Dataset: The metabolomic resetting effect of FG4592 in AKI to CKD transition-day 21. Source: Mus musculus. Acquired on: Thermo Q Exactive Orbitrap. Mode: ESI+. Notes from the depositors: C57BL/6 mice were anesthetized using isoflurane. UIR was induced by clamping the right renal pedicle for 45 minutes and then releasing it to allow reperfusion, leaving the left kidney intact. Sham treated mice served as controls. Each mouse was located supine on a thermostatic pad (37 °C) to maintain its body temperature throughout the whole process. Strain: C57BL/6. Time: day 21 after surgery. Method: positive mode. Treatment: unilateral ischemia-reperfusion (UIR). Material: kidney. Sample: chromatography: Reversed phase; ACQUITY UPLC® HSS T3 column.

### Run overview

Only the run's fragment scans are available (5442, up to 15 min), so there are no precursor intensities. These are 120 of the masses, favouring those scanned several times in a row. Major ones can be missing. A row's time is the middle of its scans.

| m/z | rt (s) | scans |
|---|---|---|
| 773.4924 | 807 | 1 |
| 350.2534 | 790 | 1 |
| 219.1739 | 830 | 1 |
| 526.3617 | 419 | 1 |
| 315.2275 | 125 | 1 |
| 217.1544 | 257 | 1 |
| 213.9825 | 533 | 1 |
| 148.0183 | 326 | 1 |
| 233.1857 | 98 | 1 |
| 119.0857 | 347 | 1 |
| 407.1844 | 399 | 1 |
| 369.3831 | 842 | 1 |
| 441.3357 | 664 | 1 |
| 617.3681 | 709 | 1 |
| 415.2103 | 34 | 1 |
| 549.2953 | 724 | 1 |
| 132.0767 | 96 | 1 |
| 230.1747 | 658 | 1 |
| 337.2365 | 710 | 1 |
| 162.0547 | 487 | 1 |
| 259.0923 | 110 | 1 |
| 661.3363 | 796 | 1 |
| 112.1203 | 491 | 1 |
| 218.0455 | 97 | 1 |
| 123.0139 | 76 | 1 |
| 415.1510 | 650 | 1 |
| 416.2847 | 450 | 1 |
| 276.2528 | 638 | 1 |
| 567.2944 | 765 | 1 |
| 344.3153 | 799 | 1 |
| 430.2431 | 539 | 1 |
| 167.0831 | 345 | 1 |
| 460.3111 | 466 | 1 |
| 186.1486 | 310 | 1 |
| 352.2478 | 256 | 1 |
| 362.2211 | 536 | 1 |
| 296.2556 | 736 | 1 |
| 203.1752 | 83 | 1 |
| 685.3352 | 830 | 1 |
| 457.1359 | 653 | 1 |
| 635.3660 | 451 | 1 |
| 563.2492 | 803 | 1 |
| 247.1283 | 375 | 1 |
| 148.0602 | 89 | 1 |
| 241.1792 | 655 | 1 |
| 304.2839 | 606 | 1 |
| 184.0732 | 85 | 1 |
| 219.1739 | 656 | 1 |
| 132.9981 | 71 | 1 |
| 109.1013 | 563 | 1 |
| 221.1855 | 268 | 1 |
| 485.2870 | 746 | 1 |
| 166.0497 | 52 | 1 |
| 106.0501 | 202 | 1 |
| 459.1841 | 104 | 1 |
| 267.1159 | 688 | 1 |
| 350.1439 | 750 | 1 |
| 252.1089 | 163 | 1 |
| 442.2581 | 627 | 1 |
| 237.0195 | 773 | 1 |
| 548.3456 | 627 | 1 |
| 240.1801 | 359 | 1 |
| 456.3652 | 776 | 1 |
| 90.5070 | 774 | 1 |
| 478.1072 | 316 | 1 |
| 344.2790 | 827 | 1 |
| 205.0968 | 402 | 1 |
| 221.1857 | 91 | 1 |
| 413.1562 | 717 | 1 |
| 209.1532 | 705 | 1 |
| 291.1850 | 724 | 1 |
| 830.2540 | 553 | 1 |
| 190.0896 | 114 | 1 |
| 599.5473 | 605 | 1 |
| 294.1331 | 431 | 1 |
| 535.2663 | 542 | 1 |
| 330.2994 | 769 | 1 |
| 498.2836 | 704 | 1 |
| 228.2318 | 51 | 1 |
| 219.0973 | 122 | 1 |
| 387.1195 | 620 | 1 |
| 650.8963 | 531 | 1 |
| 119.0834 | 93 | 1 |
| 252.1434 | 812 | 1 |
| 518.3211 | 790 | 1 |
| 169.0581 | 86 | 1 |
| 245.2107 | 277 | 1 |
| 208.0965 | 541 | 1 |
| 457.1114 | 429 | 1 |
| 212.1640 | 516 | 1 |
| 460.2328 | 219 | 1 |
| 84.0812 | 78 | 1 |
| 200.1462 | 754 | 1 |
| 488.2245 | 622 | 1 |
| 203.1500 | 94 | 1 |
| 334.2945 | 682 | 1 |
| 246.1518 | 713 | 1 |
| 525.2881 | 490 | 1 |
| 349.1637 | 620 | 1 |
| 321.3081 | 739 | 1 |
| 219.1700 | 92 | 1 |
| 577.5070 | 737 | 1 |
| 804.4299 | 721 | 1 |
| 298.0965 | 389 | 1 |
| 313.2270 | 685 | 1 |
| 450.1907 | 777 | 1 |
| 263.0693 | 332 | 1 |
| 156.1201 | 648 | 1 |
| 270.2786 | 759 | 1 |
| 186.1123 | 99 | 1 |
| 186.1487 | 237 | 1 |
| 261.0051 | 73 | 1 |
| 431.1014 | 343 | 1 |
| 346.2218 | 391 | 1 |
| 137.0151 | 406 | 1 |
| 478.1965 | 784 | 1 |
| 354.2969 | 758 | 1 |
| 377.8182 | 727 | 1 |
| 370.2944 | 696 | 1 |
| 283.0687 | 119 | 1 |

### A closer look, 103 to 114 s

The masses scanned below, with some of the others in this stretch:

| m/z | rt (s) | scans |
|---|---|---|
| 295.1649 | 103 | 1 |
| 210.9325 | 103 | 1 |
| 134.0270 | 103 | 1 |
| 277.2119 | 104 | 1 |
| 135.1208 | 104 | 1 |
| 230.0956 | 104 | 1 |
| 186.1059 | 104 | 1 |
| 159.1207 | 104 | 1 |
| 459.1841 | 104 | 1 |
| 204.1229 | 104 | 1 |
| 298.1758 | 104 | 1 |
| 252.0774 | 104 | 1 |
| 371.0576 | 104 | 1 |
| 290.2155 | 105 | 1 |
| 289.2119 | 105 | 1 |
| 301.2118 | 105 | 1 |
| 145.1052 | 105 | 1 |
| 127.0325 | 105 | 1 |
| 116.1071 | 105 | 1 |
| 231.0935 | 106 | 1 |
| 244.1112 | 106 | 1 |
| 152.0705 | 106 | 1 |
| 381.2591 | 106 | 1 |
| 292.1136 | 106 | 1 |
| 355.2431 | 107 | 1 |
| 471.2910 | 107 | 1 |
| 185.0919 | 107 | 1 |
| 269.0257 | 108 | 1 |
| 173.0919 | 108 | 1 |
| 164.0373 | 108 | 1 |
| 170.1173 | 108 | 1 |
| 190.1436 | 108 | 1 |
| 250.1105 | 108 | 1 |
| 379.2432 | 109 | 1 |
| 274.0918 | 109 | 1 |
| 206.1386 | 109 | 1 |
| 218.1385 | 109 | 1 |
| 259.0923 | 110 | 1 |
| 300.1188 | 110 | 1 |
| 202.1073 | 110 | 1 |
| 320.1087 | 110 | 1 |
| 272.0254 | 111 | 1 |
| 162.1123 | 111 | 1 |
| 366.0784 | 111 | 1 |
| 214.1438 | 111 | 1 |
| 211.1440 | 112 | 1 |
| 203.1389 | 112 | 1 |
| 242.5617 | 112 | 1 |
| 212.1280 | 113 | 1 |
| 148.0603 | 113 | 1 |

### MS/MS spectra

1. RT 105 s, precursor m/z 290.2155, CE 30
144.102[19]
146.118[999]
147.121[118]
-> The ion is C14H29N2O4+. The selected precursor is its M+1 isotope peak. (p = 0.94)

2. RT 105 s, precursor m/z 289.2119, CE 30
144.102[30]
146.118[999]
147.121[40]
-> The ion is C14H29N2O4+. (p = 0.98). Class: Carboxylic acids and derivatives.
Peaks: 146.118: C7H16NO2+

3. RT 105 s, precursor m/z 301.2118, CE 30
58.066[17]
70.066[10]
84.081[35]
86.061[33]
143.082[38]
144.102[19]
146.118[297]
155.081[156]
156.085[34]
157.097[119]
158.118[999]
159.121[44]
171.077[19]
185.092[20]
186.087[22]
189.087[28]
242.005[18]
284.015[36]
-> Best formula C15H28N2O4 as [M+H]+; not identified further.
Peaks: 146.118: C7H16NO2+ | 155.081: C7H11N2O2+ | 157.097: C7H13N2O2+ | 158.118: C8H16NO2+

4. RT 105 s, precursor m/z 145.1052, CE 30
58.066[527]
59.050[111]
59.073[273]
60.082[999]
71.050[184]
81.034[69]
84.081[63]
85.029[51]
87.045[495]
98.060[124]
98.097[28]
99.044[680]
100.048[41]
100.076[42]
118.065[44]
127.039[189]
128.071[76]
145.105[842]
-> The ion is C7H14NO2+. The selected precursor is its M+1 isotope peak. (p = 0.91)

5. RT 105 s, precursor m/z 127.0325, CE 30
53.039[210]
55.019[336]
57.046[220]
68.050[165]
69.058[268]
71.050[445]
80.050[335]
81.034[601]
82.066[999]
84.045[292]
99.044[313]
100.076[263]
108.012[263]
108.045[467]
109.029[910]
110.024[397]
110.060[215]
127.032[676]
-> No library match. No confident formula. Small ions: 80.050 C5H6N+. The spectrum may be mixed.

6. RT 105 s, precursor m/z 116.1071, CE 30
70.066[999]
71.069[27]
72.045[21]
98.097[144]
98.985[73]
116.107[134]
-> The ion is C6H14NO+. (p = 1.00).
Peaks: 70.066: C4H8N+ loss of C2H6O | 98.097: C6H12N+ loss of H2O | 116.107: precursor

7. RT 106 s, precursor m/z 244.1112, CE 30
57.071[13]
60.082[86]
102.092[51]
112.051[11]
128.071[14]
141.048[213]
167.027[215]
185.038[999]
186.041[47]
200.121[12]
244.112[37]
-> Likely formula C10H18N3O2S ([M]+, ion C10H18N3O2S+). (p = 0.85).
Peaks: 60.082: C3H10N+ | 102.092: C5H12NO+ | 141.048: C6H9N2S+ | 167.027: C7H7N2OS+ | 185.038: C7H9N2O2S+ loss of C3H9N | 244.112: precursor
Possible structures (probability): 15% C[N+](C)(C)CC(O)CC(=O)Nc1nccs1 as [M]+ (in silico) | 4% S-methyl-ergothioneine, CSc1ncc(CC(C(=O)[O-])[N+](C)(C)C)[nH]1 as [M+H]+ | 81% not listed

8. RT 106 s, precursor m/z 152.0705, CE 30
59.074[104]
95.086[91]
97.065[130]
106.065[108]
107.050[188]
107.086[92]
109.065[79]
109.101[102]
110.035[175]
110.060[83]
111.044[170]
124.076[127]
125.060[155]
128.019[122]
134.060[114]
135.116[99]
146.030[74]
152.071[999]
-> The ion is C8H10NO2+. (p = 0.99).
Peaks: 97.065: C6H9O+ loss of C2HNO | 106.065: C7H8N+ loss of CH2O2 | 107.050: C7H7O+ loss of CH3NO | 109.065: C7H9O+ loss of HNCO | 110.060: C6H8NO+ loss of C2H2O | 111.044: C6H7O2+ loss of C2H3N | 124.076: C7H10NO+ loss of CO | 125.060: C7H9O2+ loss of HCN | 134.060: C8H8NO+ loss of H2O | 152.071: precursor

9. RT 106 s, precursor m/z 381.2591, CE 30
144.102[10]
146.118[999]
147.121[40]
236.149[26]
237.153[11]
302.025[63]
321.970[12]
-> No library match. Tentative formulas, best first: C17H37N2O7+ 0.41. Small ions: 146.118 C7H16NO2+.

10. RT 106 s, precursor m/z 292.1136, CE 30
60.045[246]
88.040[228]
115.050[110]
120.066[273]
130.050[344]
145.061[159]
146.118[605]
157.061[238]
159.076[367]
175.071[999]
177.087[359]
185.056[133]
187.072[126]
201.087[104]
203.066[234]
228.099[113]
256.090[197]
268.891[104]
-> Likely formula C10H17N3O7 ([M+H]+, ion C10H18N3O7+). (p = 1.00). Class: Polypeptides.
Peaks: 60.045: C2H6NO+ | 88.040: C3H6NO2+ | 115.050: C4H7N2O2+ | 120.066: C4H10NO3+ | 130.050: C5H8NO3+ | 145.061: C5H9N2O3+ | 146.118: C7H16NO2+ | 157.061: C6H9N2O3+ | 159.076: C6H11N2O3+ | 175.071: C6H11N2O4+ | 177.087: C6H13N2O4+ | 185.056: C7H9N2O4+ | 187.072: C7H11N2O4+ | 201.087: C8H13N2O4+ loss of C2H5NO3 | 203.066: C7H11N2O5+ loss of C3H7NO2 | 228.099: C9H14N3O4+ loss of CH2O2 + H2O

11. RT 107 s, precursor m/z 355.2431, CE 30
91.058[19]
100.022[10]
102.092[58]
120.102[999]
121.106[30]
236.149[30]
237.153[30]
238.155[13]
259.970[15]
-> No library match. No confident formula. Small ions: 120.102 C5H14NO2+, 102.092 C5H12NO+.

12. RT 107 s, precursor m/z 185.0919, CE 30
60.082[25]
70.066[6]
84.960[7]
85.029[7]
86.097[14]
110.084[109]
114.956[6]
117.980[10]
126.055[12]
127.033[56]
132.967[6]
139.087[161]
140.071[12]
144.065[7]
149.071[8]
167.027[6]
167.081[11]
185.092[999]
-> Likely formula C8H12N2O3 ([M+H]+, ion C8H13N2O3+). (p = 0.89).
Peaks: 60.082: C3H10N+ | 85.029: C4H5O2+ | 86.097: C5H12N+ loss of C3HNO3 | 126.055: C6H8NO2+ loss of C2H5NO | 139.087: C7H11N2O+ loss of CH2O2 | 140.071: C7H10NO2+ loss of CH3NO | 144.065: C6H10NO3+ loss of C2H3N | 149.071: C8H9N2O+ loss of 2 H2O | 167.081: C8H11N2O2+ loss of H2O | 185.092: precursor
Possible structures for C8H12N2O3 [M+H]+ (probability): 13% 3-(2,3-dimethylimidazol-4-yl)-2-hydroxypropanoic acid, Cc1ncc(CC(O)C(=O)O)n1C | 87% not listed

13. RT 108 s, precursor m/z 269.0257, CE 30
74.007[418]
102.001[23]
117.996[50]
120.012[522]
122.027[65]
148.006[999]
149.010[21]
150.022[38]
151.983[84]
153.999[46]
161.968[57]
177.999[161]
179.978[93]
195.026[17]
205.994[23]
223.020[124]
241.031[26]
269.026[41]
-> Likely formula C7H12N2O5S2 ([M+H]+, ion C7H13N2O5S2+). (p = 1.00). Class: Carboxylic acids and derivatives.
Peaks: 74.007: C2H4NS+ | 117.996: C3H4NO2S+ | 120.012: C3H6NO2S+ | 122.027: C3H8NO2S+ | 148.006: C4H6NO3S+ | 151.983: C3H6NO2S2+ | 153.999: C3H8NO2S2+ | 161.968: C4H4NO2S2+ | 177.999: C5H8NO2S2+ loss of C2H5NO3 | 179.978: C4H6NO3S2+ loss of C3H7NO2 | 223.020: C6H11N2O3S2+ loss of CH2O2 | 269.026: precursor
Possible structures for C7H12N2O5S2 [M+H]+ (probability): 16% NC(CSSCC(NC=O)C(=O)O)C(=O)O (in silico) | 84% not listed

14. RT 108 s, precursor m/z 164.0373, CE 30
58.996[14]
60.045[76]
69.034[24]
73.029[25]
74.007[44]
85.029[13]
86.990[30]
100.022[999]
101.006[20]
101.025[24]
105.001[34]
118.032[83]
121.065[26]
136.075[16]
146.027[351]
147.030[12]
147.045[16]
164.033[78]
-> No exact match. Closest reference: 3-hydroxypropionyl glycine, O=C(O)CNC(=O)CCO ([M+H]+ 148.0604), shifted by +15.9772 (+S -O). That gives C5H9NO3S ([M+H]+). The scaffold is a hypothesis.
Peaks: 58.996: C2H3S+ | 73.029: C3H5O2+ loss of C2H5NOS | 85.029: C4H5O2+ loss of CH5NOS | 86.990: C3H3OS+ loss of C2H7NO2 | 100.022: C4H6NS+ loss of CH2O2 + H2O | 101.006: C4H5OS+ loss of CH5NO2 | 105.001: C3H5O2S+ loss of C2H5NO | 118.032: C4H8NOS+ loss of CH2O2 | 146.027: C5H8NO2S+ loss of H2O

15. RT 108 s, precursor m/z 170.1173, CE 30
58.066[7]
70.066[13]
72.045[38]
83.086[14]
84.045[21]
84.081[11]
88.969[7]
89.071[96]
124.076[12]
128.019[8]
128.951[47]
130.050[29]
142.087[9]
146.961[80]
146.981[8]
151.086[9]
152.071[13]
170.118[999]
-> Ion formula probably C9H16NO2+. A better scan would help confirm this.

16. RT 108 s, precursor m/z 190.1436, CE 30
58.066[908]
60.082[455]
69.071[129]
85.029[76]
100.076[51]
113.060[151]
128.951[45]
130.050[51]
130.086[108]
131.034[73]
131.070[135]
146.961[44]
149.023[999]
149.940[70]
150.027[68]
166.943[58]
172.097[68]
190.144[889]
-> Ion formula probably C9H20NO3+. (p = 0.87) The spectrum may be mixed.
Peaks: 58.066: C3H8N+ | 60.082: C3H10N+ | 69.071: C5H9+ | 85.029: C4H5O2+ | 100.076: C5H10NO+ loss of C4H10O2 | 113.060: C6H9O2+ | 130.086: C6H12NO2+ loss of C3H8O | 131.070: C6H11O3+ loss of C3H9N | 190.144: precursor

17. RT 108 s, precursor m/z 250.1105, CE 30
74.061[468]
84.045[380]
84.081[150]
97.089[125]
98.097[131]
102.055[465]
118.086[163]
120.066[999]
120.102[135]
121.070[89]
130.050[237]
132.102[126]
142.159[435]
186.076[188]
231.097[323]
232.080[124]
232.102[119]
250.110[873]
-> Ion formula probably C9H17N2O6+. (p = 0.86) Class: Carboxylic acids and derivatives. The selected precursor is its M+1 isotope peak.

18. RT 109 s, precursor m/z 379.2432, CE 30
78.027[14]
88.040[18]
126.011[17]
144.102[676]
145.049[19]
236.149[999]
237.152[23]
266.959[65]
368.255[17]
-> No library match. Tentative formulas, best first: C17H35N2O7+ 0.84. Under C17H35N2O7+: assigned product ions: 236.149 C10H22NO5+, 144.102 C7H14NO2+.

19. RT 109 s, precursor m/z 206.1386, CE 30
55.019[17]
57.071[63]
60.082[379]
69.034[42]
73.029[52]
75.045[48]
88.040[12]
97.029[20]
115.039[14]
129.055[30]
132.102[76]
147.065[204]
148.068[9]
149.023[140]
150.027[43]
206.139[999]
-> The ion is C9H20NO4+. (p = 1.00).
Peaks: 55.019: C3H3O+ | 57.071: C4H9+ | 60.082: C3H10N+ | 69.034: C4H5O+ | 73.029: C3H5O2+ | 75.045: C3H7O2+ | 97.029: C5H5O2+ | 129.055: C6H9O3+ | 132.102: C6H14NO2+ loss of C3H6O2 | 147.065: C6H11O4+ loss of C3H9N | 206.139: precursor
Possible structures for C9H20NO4 [M]+ (probability): 10% C[N+](C)(C)CCC(=O)OCC(O)CO (in silico) | 7% COC(=O)CC(O)C(O)C[N+](C)(C)C (in silico) | 83% not listed

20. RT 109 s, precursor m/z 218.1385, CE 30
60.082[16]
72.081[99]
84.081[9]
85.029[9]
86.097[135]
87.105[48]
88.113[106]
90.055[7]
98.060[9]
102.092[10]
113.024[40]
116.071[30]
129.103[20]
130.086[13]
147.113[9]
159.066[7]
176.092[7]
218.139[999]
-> The ion is C10H20NO4+. (p = 0.99). Class: Carboxylic acids and derivatives.
Peaks: 60.082: C3H10N+ | 72.081: C4H10N+ | 84.081: C5H10N+ | 85.029: C4H5O2+ | 86.097: C5H12N+ | 88.113: C5H14N+ | 90.055: C3H8NO2+ | 98.060: C5H8NO+ | 102.092: C5H12NO+ | 113.024: C5H5O3+ | 116.071: C5H10NO2+ | 130.086: C6H12NO2+ loss of C4H8O2 | 159.066: C7H11O4+ loss of C3H9N | 176.092: C7H14NO4+ loss of C3H6 | 218.139: precursor

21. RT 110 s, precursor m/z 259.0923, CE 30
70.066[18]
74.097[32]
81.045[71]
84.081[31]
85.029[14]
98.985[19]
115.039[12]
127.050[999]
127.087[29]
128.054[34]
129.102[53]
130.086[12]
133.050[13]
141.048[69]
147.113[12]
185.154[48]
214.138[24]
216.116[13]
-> Likely formula C10H14N2O6 ([M+H]+, ion C10H15N2O6+). (p = 0.95).
Peaks: 81.045: C4H5N2+ | 127.050: C5H7N2O2+ | 129.102: C6H13N2O+
Possible structures for C10H14N2O6 [M+H]+ (probability): 35% Imidazoleacetic acid riboside, O=C(O)Cc1cn(C2OC(CO)C(O)C2O)cn1 | 5% O=C(O)Cc1cncn1C1OC(CO)C(O)C1O | 60% not listed

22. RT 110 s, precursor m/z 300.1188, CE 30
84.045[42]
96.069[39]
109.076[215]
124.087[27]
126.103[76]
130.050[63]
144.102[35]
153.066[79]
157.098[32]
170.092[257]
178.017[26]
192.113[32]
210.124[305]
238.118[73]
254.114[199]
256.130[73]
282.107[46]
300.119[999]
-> [M+H]+ of C12H17N3O6; probably Cn1cncc1CC(NC(CCC(=O)O)C(=O)O)C(=O)O or a near isomer. (p = 0.87).
Peaks: 84.045: C4H6NO+ | 109.076: C6H9N2+ | 124.087: C6H10N3+ | 126.103: C6H12N3+ | 130.050: C5H8NO3+ | 144.102: C7H14NO2+ | 153.066: C7H9N2O2+ | 157.098: C7H13N2O2+ | 170.092: C7H12N3O2+ | 192.113: C10H14N3O+ | 210.124: C10H16N3O2+ loss of C2H2O4 | 238.118: C11H16N3O3+ loss of CH2O3 | 254.114: C11H16N3O4+ loss of CH2O2 | 256.130: C11H18N3O4+ loss of CO2 | 300.119: precursor
Possible structures for C12H17N3O6 [M+H]+ (probability): 27% Cn1cncc1CC(NC(CCC(=O)O)C(=O)O)C(=O)O | 73% not listed

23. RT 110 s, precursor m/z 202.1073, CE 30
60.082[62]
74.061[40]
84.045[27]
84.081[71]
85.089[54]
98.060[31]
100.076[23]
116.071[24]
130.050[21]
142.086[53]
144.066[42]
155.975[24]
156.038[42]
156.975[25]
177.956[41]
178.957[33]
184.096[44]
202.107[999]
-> The ion is C9H16NO4+. (p = 0.98).
Peaks: 60.082: C3H10N+ | 74.061: C3H8NO+ | 84.045: C4H6NO+ | 84.081: C5H10N+ | 98.060: C5H8NO+ | 100.076: C5H10NO+ | 116.071: C5H10NO2+ loss of C4H6O2 | 130.050: C5H8NO3+ loss of C4H8O | 142.086: C7H12NO2+ loss of C2H4O2 | 144.066: C6H10NO3+ loss of C3H6O | 184.096: C9H14NO3+ loss of H2O | 202.107: precursor

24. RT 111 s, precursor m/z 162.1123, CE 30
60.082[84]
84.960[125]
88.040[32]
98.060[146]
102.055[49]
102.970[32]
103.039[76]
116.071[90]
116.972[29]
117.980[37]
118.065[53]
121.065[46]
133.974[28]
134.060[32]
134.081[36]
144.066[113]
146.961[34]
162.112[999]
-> The ion is C7H16NO3+.

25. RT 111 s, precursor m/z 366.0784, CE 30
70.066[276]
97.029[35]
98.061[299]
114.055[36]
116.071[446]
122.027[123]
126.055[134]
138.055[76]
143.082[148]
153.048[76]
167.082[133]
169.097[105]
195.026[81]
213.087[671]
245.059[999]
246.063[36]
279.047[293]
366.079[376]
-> Ion formula probably C12H20N3O6S2+. (p = 0.51).
Peaks: 70.066: C4H8N+ | 98.061: C5H8NO+ | 116.071: C5H10NO2+ | 122.027: C3H8NO2S+ | 126.055: C6H8NO2+ | 138.055: C7H8NO2+ | 143.082: C6H11N2O2+ | 153.048: C7H9N2S+ | 167.082: C8H11N2O2+ | 169.097: C8H13N2O2+ | 195.026: C5H11N2O2S2+ | 213.087: C9H13N2O4+ | 245.059: C9H13N2O4S+ | 279.047: C9H15N2O4S2+ loss of C3H5NO2 | 366.079: precursor

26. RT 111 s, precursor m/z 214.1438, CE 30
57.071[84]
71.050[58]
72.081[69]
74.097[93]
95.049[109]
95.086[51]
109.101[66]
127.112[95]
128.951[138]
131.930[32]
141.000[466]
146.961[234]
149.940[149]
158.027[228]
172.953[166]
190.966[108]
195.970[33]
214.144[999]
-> Ion formula probably C11H20NO3+. A better scan would help confirm this. The spectrum may be mixed.

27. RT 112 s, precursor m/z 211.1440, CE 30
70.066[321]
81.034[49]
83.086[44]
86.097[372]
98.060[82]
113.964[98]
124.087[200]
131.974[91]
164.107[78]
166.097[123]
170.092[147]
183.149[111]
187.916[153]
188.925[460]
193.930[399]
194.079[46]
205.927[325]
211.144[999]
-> Ion formula probably C11H19N2O2+. A better scan would help confirm this. The spectrum may be mixed.

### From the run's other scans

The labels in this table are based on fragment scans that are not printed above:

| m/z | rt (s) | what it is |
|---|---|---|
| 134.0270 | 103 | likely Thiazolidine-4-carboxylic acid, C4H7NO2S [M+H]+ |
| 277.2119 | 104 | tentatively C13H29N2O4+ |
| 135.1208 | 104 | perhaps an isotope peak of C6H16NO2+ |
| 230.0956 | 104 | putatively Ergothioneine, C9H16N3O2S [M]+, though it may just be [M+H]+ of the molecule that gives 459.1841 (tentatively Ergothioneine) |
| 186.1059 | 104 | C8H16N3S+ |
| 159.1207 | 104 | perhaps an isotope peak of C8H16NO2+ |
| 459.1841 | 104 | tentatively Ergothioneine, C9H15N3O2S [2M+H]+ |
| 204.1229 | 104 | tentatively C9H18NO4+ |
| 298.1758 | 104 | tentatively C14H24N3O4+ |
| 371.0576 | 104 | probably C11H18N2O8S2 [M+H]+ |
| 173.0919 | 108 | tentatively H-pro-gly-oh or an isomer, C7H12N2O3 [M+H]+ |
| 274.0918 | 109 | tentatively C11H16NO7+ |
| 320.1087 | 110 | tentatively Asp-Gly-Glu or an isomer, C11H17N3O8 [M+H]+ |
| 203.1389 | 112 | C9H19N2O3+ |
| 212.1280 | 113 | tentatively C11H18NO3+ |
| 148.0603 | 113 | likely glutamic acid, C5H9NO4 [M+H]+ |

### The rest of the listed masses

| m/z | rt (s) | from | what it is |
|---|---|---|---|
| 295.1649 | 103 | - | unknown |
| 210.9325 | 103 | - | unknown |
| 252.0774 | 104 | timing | probably [M+Na]+ of the molecule that gives 459.1841 (tentatively Ergothioneine) |
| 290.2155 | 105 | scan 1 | perhaps an isotope peak of C14H29N2O4+ |
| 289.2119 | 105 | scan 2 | C14H29N2O4+ |
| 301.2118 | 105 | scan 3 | probably C15H28N2O4 [M+H]+ |
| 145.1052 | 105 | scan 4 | perhaps an isotope peak of C7H14NO2+ |
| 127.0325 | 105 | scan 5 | unknown |
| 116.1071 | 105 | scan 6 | C6H14NO+ |
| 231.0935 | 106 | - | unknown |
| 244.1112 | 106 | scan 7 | probably C10H18N3O2S [M]+ |
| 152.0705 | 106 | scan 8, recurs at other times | C8H10NO2+ (perhaps background, or a peak's tail) |
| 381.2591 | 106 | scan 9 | unknown |
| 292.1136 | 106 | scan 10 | probably C10H17N3O7 [M+H]+ |
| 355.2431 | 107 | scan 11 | unknown |
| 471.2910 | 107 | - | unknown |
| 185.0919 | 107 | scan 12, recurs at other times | probably C8H12N2O3 [M+H]+ (perhaps background, or a peak's tail) |
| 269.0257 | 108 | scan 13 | probably C7H12N2O5S2 [M+H]+ |
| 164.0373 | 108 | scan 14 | probably C5H9NO3S [M+H]+ |
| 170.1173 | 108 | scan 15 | tentatively C9H16NO2+ |
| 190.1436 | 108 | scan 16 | tentatively C9H20NO3+ (the spectrum may be mixed) |
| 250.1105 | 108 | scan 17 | perhaps an isotope peak of C9H17N2O6+ |
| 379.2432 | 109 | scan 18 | unknown |
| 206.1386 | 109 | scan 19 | C9H20NO4+ |
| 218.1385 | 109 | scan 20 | C10H20NO4+ |
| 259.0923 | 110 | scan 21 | probably C10H14N2O6 [M+H]+ |
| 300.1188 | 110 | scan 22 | likely Cn1cncc1CC(NC(CCC(=O)O)C(=O)O)C(=O)O or an isomer, C12H17N3O6 [M+H]+ |
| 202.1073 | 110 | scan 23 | C9H16NO4+ |
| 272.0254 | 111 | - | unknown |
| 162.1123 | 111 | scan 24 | probably C7H16NO3+ |
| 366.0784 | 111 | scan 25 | tentatively C12H20N3O6S2+ |
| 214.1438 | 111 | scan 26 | tentatively C11H20NO3+ (the spectrum may be mixed) |
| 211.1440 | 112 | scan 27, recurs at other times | tentatively C11H19N2O2+ (the spectrum may be mixed) (perhaps background, or a peak's tail) |
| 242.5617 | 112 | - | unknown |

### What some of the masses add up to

- At 104 s, 2 masses probably come from one molecule, tentatively Ergothioneine (C9H15N3O2S): 459.1841 [2M+H]+ and 252.0774 [M+Na]+.